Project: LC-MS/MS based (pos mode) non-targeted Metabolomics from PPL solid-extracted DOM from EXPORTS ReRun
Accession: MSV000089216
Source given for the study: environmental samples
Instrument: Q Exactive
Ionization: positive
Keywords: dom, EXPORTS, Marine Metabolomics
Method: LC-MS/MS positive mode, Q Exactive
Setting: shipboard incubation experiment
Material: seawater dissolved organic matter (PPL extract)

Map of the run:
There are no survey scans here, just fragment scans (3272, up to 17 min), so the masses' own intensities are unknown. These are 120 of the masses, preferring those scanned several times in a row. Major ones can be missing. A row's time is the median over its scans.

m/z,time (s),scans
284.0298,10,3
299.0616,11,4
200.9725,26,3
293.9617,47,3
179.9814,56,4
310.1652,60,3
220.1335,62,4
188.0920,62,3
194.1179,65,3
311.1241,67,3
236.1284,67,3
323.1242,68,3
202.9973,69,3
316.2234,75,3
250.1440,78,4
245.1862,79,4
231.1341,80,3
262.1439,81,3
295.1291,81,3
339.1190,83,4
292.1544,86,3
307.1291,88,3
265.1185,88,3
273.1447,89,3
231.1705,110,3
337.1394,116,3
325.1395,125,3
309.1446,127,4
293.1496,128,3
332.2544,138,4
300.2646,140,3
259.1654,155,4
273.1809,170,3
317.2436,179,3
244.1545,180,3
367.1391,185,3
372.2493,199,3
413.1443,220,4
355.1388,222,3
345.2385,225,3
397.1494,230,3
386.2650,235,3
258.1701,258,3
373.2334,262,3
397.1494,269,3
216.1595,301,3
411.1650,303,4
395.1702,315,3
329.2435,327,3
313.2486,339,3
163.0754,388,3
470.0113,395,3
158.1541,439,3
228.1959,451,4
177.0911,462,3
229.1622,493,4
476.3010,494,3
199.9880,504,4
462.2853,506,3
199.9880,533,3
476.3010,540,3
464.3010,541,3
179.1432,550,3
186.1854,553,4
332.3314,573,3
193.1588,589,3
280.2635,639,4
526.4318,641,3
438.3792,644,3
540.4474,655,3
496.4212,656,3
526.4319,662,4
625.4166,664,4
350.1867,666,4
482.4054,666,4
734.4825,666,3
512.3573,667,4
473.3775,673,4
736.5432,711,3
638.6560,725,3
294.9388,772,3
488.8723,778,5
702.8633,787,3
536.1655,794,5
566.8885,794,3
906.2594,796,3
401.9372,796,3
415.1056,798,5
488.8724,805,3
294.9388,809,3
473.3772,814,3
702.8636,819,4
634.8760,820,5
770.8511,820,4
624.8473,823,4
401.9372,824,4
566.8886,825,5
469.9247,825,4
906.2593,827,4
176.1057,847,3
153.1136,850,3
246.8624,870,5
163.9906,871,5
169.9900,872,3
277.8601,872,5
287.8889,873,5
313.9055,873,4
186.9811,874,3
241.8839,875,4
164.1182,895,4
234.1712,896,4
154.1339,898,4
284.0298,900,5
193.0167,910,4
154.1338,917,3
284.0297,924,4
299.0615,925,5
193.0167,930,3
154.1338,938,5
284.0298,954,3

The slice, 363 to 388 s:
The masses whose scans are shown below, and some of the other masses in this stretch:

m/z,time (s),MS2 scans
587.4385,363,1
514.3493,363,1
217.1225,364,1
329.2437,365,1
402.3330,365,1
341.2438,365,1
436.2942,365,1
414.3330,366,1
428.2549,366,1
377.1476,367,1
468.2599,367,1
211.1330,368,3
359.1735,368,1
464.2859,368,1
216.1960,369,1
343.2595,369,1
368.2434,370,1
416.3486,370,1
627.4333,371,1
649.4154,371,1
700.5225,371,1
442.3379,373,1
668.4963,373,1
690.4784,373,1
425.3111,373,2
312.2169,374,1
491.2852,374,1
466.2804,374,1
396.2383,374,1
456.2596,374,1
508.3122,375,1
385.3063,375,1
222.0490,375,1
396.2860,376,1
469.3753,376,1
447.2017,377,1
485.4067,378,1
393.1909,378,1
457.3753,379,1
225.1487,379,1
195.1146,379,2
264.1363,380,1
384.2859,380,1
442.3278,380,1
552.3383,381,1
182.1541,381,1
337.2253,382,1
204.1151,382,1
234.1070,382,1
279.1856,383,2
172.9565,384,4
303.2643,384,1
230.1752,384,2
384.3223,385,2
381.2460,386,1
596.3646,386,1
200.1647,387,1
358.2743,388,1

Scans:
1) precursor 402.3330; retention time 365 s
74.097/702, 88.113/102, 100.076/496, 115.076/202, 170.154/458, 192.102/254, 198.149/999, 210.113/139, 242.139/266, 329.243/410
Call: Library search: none. No confident formula. Fragments with one fitting formula: 170.154 C10H20NO+, 115.076 C6H11O2+, 100.076 C5H10NO+, 74.097 C4H12N+.

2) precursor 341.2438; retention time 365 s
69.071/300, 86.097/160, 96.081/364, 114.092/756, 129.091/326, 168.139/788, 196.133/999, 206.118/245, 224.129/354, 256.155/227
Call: Likely formula C18H32N2O4 ([M+H]+, ion C18H33N2O4+).
Peaks:
69.071 = C5H9+
86.097 = C5H12N+
96.081 = C6H10N+
114.092 = C6H12NO+
129.091 = C7H13O2+
168.139 = C10H18NO+
196.133 = C11H18NO2+
224.129 = C12H18NO3+
256.155 = C13H22NO4+ (loss of C5H11N)

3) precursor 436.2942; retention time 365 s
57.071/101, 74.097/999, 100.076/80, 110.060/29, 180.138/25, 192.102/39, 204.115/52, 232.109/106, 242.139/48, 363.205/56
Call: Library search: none. No confident formula. Fragments with one fitting formula: 100.076 C5H10NO+, 74.097 C4H12N+.

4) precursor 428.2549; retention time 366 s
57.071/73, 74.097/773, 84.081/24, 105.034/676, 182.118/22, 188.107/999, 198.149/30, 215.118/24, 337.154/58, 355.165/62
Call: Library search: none. Candidate ion formulas, none certain: C24H34N3O4+, score 0.84. The first would be C24H33N3O4 as [M+H]+. Assuming C24H34N3O4+: peaks explained: 355.165 C20H23N2O4+, 188.107 C12H14NO+, 105.034 C7H5O+, 74.097 C4H12N+, 57.071 C4H9+.

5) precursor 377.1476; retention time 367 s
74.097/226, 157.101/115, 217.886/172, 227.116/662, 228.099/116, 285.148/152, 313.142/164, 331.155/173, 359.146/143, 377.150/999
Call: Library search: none. No confident formula. Fragments with one fitting formula: 74.097 C4H12N+.

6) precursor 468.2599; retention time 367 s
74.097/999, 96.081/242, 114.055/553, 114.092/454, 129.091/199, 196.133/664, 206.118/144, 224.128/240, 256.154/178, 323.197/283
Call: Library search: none. No confident formula. Fragments with one fitting formula: 129.091 C7H13O2+, 114.092 C6H12NO+, 114.055 C5H8NO2+, 96.081 C6H10N+, 74.097 C4H12N+.

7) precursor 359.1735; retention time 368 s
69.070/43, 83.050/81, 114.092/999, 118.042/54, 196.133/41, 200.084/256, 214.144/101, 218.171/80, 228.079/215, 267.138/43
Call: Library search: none. No confident formula. Fragments with one fitting formula: 114.092 C6H12NO+, 83.050 C5H7O+.

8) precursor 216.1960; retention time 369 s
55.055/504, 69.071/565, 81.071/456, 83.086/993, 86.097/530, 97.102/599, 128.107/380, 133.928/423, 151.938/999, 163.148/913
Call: The ion is C12H26NO2+.
Peaks:
55.055 = C4H7+
69.071 = C5H9+
81.071 = C6H9+
83.086 = C6H11+
97.102 = C7H13+
163.148 = C12H19+ (loss of 2 H2O + NH3)

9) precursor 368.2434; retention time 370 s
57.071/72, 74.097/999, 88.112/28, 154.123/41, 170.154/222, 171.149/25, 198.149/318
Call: Best ion formula, uncertain: C20H34NO5+.
Peaks:
57.071 = C4H9+
74.097 = C4H12N+
154.123 = C9H16NO+
170.154 = C10H20NO+
198.149 = C11H20NO2+

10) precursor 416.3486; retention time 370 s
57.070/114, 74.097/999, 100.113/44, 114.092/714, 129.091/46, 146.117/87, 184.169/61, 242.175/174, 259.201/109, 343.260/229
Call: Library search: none. Candidate ion formulas, none certain: C22H46N3O4+, score 0.70. The first would be C22H45N3O4 as [M+H]+. Assuming C22H46N3O4+: fragments: 343.260 C18H35N2O4+, 259.201 C13H27N2O3+, 242.175 C13H24NO3+, 146.117 C7H16NO2+, 129.091 C7H13O2+, 114.092 C6H12NO+, 100.113 C6H14N+, 74.097 C4H12N+, 57.070 C4H9+.

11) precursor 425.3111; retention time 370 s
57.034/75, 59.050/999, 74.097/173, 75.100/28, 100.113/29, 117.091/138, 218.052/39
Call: [M+H]+ of C21H44O8; a weak lead is CC(O)COCC(C)OCC(C)OCC(C)OCC(C)OCC(C)OCC(C)O or something close to it. Likely class: Organooxygen compounds.
Peaks:
57.034 = C3H5O+
59.050 = C3H7O+
117.091 = C6H13O2+

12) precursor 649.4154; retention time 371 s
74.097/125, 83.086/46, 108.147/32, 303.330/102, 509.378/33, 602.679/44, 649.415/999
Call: The ion is C32H58N4NaO8+. This ion alone may not settle the call.

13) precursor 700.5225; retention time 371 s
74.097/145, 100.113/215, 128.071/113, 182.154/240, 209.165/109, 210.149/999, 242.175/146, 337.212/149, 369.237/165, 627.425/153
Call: Best ion formula, uncertain: C36H70N5O8+. This scan alone may not settle the call.
Peaks:
74.097 = C4H12N+
100.113 = C6H14N+
128.071 = C6H10NO2+
182.154 = C11H20NO+
209.165 = C12H21N2O+
210.149 = C12H20NO2+
242.175 = C13H24NO3+
337.212 = C16H27N5O3+•

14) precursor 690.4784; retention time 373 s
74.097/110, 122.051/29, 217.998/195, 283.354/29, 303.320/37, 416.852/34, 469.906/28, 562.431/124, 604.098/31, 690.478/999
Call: Likely formula C35H65N5O7 ([M+Na]+, ion C35H65N5NaO7+). Likely class: Fatty Acyls. This ion alone may not settle the call.
Peaks:
74.097 = C4H12N+
562.431 = C29H57N5NaO4+
690.478 = C35H65N5NaO7+ (precursor)

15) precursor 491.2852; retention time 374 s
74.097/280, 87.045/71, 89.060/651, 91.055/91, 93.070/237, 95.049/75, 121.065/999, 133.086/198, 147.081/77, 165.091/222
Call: Likely OCCOCCOCCOCCOCCOCCOCCOCCOCCOc1ccccc1 (C24H42O10, [M+H]+).
Possible structures for C24H42O10 [M+H]+ (probability):
OCCOCCOCCOCCOCCOCCOCCOCCOCCOc1ccccc1: 0.73
none of these: 0.27
Peaks:
87.045 = C4H7O2+
89.060 = C4H9O2+
91.055 = C7H7+
93.070 = C7H9+
95.049 = C6H7O+
121.065 = C8H9O+
133.086 = C6H13O3+
147.081 = C10H11O+
165.091 = C10H13O2+

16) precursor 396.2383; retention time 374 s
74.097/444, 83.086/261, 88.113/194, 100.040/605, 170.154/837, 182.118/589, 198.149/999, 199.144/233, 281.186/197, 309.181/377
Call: Best ion formula, uncertain: C21H34NO6+. This ion alone may not settle the call.
Peaks:
74.097 = C4H12N+
83.086 = C6H11+
88.113 = C5H14N+
100.040 = C4H6NO2+
170.154 = C10H20NO+
182.118 = C10H16NO2+
198.149 = C11H20NO2+

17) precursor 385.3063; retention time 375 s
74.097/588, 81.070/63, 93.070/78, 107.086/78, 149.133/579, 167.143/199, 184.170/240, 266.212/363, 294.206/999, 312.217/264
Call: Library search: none. Candidate ion formulas, none certain: C21H41N2O4+, score 0.47. Fragments with one fitting formula: 167.143 C11H19O+, 149.133 C11H17+, 107.086 C8H11+, 93.070 C7H9+, 81.070 C6H9+, 74.097 C4H12N+.

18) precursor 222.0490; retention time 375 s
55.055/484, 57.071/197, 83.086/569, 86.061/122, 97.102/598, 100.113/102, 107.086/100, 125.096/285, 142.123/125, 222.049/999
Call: Best ion formula, uncertain: C8H17BrNO+.
Possible structures for C8H16BrNO [M+H]+ (probability):
CCCCCC(Br)CC(N)=O (in silico): 0.06
8-bromooctanamide, NC(=O)CCCCCCCBr: 0.04
none of these: 0.90
Peaks:
55.055 = C4H7+
57.071 = C4H9+
83.086 = C6H11+
86.061 = C4H8NO+
97.102 = C7H13+
100.113 = C6H14N+
107.086 = C8H11+
142.123 = C8H16NO+ (loss of HBr)
222.049 = C8H17BrNO+ (precursor)

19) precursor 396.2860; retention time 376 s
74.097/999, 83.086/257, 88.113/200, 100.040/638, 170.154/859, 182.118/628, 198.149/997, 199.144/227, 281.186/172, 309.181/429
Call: Likely formula C21H37N3O4 ([M+H]+, ion C21H38N3O4+).
Peaks:
74.097 = C4H12N+
83.086 = C6H11+
88.113 = C5H14N+
100.040 = C4H6NO2+
170.154 = C10H20NO+
182.118 = C10H16NO2+
198.149 = C11H20NO2+
199.144 = C10H19N2O2+

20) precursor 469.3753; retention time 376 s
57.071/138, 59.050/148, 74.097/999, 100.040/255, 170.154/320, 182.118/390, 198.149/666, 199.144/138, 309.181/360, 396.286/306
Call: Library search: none. Candidate ion formulas, none certain: C25H49N4O4+, score 0.28. Fragments with one fitting formula: 170.154 C10H20NO+, 100.040 C4H6NO2+, 74.097 C4H12N+, 59.050 C3H7O+.

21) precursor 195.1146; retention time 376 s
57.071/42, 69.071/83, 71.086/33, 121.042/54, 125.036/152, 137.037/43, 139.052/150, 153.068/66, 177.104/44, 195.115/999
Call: [M+H]+ of C8H19O3P; a weak lead is Octylphosphonic acid, CCCCCCCCP(=O)(O)O or something close to it. Likely class: Organic phosphonic acids and derivatives.
Possible structures for C8H19O3P [M+H]+ (probability):
Octylphosphonic acid, CCCCCCCCP(=O)(O)O: 0.28
none of these: 0.72
Peaks:
57.071 = C4H9+
69.071 = C5H9+
71.086 = C5H11+
125.036 = C3H10O3P+ (loss of C5H10)
137.037 = C4H10O3P+ (loss of C4H10)
139.052 = C4H12O3P+ (loss of C4H8)
153.068 = C5H14O3P+ (loss of C3H6)
195.115 = C8H20O3P+ (precursor)

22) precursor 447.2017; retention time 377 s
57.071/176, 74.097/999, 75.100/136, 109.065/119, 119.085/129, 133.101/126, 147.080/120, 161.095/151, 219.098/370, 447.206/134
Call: Best ion formula, uncertain: C24H31O8+.
Peaks:
57.071 = C4H9+
109.065 = C7H9O+
119.085 = C9H11+
133.101 = C10H13+
147.080 = C10H11O+
447.206 = C24H31O8+ (precursor)

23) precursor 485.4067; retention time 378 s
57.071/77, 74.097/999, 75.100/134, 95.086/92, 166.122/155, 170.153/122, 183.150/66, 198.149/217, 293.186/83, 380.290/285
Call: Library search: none. Candidate ion formulas, none certain: C26H53N4O4+, score 0.11. Fragments with one fitting formula: 95.086 C7H11+, 74.097 C4H12N+.

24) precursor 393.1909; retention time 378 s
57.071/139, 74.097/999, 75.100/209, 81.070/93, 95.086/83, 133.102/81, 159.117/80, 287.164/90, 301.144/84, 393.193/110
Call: Best ion formula, uncertain: C21H29O7+. This scan alone may not settle the call. Some main peaks are unassigned, so the spectrum may be mixed.

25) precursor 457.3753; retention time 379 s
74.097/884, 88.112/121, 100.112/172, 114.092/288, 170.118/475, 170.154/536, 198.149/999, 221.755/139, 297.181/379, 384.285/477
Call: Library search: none. No confident formula. Fragments with one fitting formula: 170.118 C9H16NO2+, 114.092 C6H12NO+, 100.112 C6H14N+, 88.112 C5H14N+, 74.097 C4H12N+.

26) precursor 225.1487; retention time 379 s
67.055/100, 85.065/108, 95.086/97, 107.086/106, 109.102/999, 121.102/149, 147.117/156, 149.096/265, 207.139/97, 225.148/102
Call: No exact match. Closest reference: 7-methylidene-10-oxo-4-propan-2-ylundec-5-enoic acid, C=C(C=CC(CCC(=O)O)C(C)C)CCC(C)=O ([M+H]+ 253.1798), shifted by -28.0313 (-C2H4). Ion C13H21O3+, neutral C13H20O3. The formula is firmer than the structure.
Peaks:
67.055 = C5H7+
85.065 = C5H9O+
95.086 = C7H11+
107.086 = C8H11+
109.102 = C8H13+
121.102 = C9H13+
147.117 = C11H15+ (loss of C2H6O3)
149.096 = C10H13O+ (loss of C3H8O2)
207.139 = C13H19O2+ (loss of H2O)
225.148 = C13H21O3+ (precursor)

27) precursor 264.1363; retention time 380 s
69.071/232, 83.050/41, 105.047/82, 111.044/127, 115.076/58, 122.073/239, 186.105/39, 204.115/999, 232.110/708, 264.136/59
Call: Best ion formula, uncertain: C12H23ClNO3+.
Peaks:
69.071 = C5H9+
83.050 = C5H7O+
105.047 = C5H10Cl+
111.044 = C6H7O2+
115.076 = C6H11O2+
122.073 = C5H13ClN+
204.115 = C10H19ClNO+ (loss of C2H4O2)
232.110 = C11H19ClNO2+ (loss of CH4O)
264.136 = C12H23ClNO3+ (precursor)

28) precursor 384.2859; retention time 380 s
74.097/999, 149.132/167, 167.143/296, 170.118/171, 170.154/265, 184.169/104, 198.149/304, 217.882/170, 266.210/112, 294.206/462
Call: Likely formula C20H37N3O4 ([M+H]+, ion C20H38N3O4+).
Peaks:
74.097 = C4H12N+
149.132 = C11H17+
167.143 = C11H19O+
170.118 = C9H16NO2+
170.154 = C10H20NO+
184.169 = C11H22NO+
198.149 = C11H20NO2+
294.206 = C17H28NO3+ (loss of C3H10N2O)

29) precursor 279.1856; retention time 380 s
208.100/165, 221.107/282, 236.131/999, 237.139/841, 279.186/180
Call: Likely formula C19H22N2 ([M+H]+, ion C19H23N2+).
Possible structures for C19H22N2 [M+H]+ (probability):
CCN(c1ccc(-c2cc3ccccc3[nH]2)cc1)C(C)C (in silico): 0.10
none of these: 0.90
Peaks:
208.100 = C14H12N2+•
221.107 = C15H13N2+ (loss of C4H10)
236.131 = C16H16N2+•
237.139 = C16H17N2+ (loss of C3H6)
279.186 = C19H23N2+ (precursor)

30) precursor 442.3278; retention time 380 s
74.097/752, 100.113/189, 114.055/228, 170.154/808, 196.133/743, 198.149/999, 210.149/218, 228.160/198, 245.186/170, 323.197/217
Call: Formula only (level 4): C23H43N3O5, [M+H]+.
Peaks:
74.097 = C4H12N+
100.113 = C6H14N+
114.055 = C5H8NO2+
170.154 = C10H20NO+
196.133 = C11H18NO2+
198.149 = C11H20NO2+
210.149 = C12H20NO2+
228.160 = C12H22NO3+
245.186 = C12H25N2O3+

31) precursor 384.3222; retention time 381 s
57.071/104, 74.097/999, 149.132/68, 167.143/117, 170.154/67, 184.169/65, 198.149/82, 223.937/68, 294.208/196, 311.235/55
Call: Likely N,N'-dibutyl-2-(2-ethylhexanoylamino)pentanediamide, CCCCNC(=O)CCC(NC(=O)C(CC)CCCC)C(=O)NCCCC (C21H41N3O3, [M+H]+).
Possible structures for C21H41N3O3 [M+H]+ (probability):
N,N'-dibutyl-2-(2-ethylhexanoylamino)pentanediamide, CCCCNC(=O)CCC(NC(=O)C(CC)CCCC)C(=O)NCCCC: 0.72
none of these: 0.28
Peaks:
57.071 = C4H9+
74.097 = C4H12N+
149.132 = C11H17+
167.143 = C11H19O+
170.154 = C10H20NO+
184.169 = C11H22NO+
198.149 = C11H20NO2+
311.235 = C17H31N2O3+ (loss of C4H11N)

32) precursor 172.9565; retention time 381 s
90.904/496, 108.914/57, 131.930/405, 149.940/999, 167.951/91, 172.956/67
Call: Likely inorganic or metal-containing ion.

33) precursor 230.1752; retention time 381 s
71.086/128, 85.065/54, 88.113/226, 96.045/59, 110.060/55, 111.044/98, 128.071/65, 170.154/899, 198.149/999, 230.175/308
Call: Likely formula C12H23NO3 ([M+H]+, ion C12H24NO3+). Likely class: Fatty Acyls.
Peaks:
71.086 = C5H11+
85.065 = C5H9O+
88.113 = C5H14N+
96.045 = C5H6NO+
110.060 = C6H8NO+
111.044 = C6H7O2+
128.071 = C6H10NO2+
170.154 = C10H20NO+ (loss of C2H4O2)
198.149 = C11H20NO2+ (loss of CH4O)
230.175 = C12H24NO3+ (precursor)

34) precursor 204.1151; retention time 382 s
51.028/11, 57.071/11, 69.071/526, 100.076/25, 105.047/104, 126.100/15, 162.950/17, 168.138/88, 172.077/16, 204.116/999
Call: Best ion formula, uncertain: C10H19ClNO+.
Possible structures for C10H18ClNO [M+H]+ (probability):
C=CCCC(=O)NCCCCCCl (in silico): 0.08
CC(C)=CC(=O)NCCCCCCl (in silico): 0.05
none of these: 0.87
Peaks:
69.071 = C5H9+
100.076 = C5H10NO+
105.047 = C5H10Cl+ (loss of C5H9NO)
168.138 = C10H18NO+ (loss of HCl)
204.116 = C10H19ClNO+ (precursor)

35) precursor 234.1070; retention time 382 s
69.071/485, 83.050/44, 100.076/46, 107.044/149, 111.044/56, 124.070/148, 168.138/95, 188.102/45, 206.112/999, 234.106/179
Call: Best ion formula, uncertain: C11H19ClNO2+. The selected precursor is its M+2 isotope peak.

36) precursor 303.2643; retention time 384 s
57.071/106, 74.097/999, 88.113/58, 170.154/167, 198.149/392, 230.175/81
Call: Best ion formula, uncertain: C16H35N2O3+. This ion alone may not settle the call.
Peaks:
57.071 = C4H9+
74.097 = C4H12N+
88.113 = C5H14N+
170.154 = C10H20NO+
230.175 = C12H24NO3+ (loss of C4H11N)

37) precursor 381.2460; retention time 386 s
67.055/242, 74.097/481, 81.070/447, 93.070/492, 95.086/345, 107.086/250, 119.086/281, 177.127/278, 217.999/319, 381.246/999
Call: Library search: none. No confident formula. Fragments with one fitting formula: 119.086 C9H11+, 107.086 C8H11+, 95.086 C7H11+, 93.070 C7H9+, 81.070 C6H9+, 74.097 C4H12N+.

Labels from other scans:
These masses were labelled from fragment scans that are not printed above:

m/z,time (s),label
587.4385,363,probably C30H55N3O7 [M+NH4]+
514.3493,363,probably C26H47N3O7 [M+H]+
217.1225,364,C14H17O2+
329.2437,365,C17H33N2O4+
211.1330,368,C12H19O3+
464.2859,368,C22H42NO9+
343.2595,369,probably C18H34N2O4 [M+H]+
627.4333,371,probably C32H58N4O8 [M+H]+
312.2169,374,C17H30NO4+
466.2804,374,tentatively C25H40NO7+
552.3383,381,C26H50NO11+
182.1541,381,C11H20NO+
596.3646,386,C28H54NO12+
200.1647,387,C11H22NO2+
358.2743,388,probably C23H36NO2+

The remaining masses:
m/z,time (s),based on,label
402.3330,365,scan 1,unknown
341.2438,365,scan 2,probably C18H32N2O4 [M+H]+
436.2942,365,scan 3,unknown
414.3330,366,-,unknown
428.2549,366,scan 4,unknown
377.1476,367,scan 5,unknown
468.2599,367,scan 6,unknown
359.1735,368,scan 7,unknown
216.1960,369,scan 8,C12H26NO2+
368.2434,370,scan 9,tentatively C20H34NO5+
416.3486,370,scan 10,unknown
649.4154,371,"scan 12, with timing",probably [M+Na]+ of the molecule that gives 627.4333 (C32H58N4O8)
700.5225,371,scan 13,tentatively C36H70N5O8+
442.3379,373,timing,"probably [M+NH4]+ of the molecule that gives 425.3111 (tentatively CC(O)COCC(C)OCC(C)OCC(C)OCC(C)OCC(C)OCC(C)O or an isomer), usually a lab contaminant"
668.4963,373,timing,probably [M+H]+ of the molecule that gives 690.4784 (C35H65N5O7)
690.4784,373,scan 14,probably C35H65N5O7 [M+Na]+
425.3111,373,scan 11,"tentatively CC(O)COCC(C)OCC(C)OCC(C)OCC(C)OCC(C)OCC(C)O or an isomer, C21H44O8 [M+H]+, usually a lab contaminant"
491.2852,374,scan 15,"likely OCCOCCOCCOCCOCCOCCOCCOCCOCCOc1ccccc1, C24H42O10 [M+H]+, usually a lab contaminant"
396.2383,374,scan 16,tentatively C21H34NO6+
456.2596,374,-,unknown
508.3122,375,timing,"probably [M+NH4]+ of the molecule that gives 491.2852 (likely OCCOCCOCCOCCOCCOCCOCCOCCOCCOc1ccccc1), usually a lab contaminant"
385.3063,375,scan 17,unknown
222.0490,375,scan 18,tentatively C8H17BrNO+
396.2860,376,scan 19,probably C21H37N3O4 [M+H]+
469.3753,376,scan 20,unknown
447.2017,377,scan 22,tentatively C24H31O8+
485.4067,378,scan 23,unknown
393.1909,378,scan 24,tentatively C21H29O7+ (the spectrum may be mixed)
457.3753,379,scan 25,unknown
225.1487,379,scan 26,probably C13H20O3 [M+H]+
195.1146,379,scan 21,"tentatively Octylphosphonic acid or an isomer, C8H19O3P [M+H]+, usually a lab contaminant"
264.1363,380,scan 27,tentatively C12H23ClNO3+
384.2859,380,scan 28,probably C20H37N3O4 [M+H]+
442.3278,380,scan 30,probably C23H43N3O5 [M+H]+
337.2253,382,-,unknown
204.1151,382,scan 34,tentatively C10H19ClNO+
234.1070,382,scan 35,perhaps an isotope peak of C11H19ClNO2+
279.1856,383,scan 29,probably C19H22N2 [M+H]+
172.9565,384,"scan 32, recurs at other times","probably an inorganic or metal-containing ion (perhaps background, or a peak's tail)"
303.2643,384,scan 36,tentatively C16H35N2O3+
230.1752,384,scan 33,probably C12H23NO3 [M+H]+
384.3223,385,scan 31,"likely N,N'-dibutyl-2-(2-ethylhexanoylamino)pentanediamide, C21H41N3O3 [M+H]+"
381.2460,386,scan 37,unknown

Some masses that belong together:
- At 371 s, 2 masses probably come from one molecule, C32H58N4O8: 627.4333 [M+H]+ and 649.4154 [M+Na]+.
- At 373 s, 2 masses probably come from one molecule, C35H65N5O7: 690.4784 [M+Na]+ and 668.4963 [M+H]+.
- At 373 s, 2 masses probably come from one molecule, tentatively CC(O)COCC(C)OCC(C)OCC(C)OCC(C)OCC(C)OCC(C)O or an isomer (C21H44O8), usually a lab contaminant: 425.3111 [M+H]+ and 442.3379 [M+NH4]+.
- At 374 s, 2 masses probably come from one molecule, likely OCCOCCOCCOCCOCCOCCOCCOCCOCCOc1ccccc1 (C24H42O10), usually a lab contaminant: 491.2852 [M+H]+ and 508.3122 [M+NH4]+.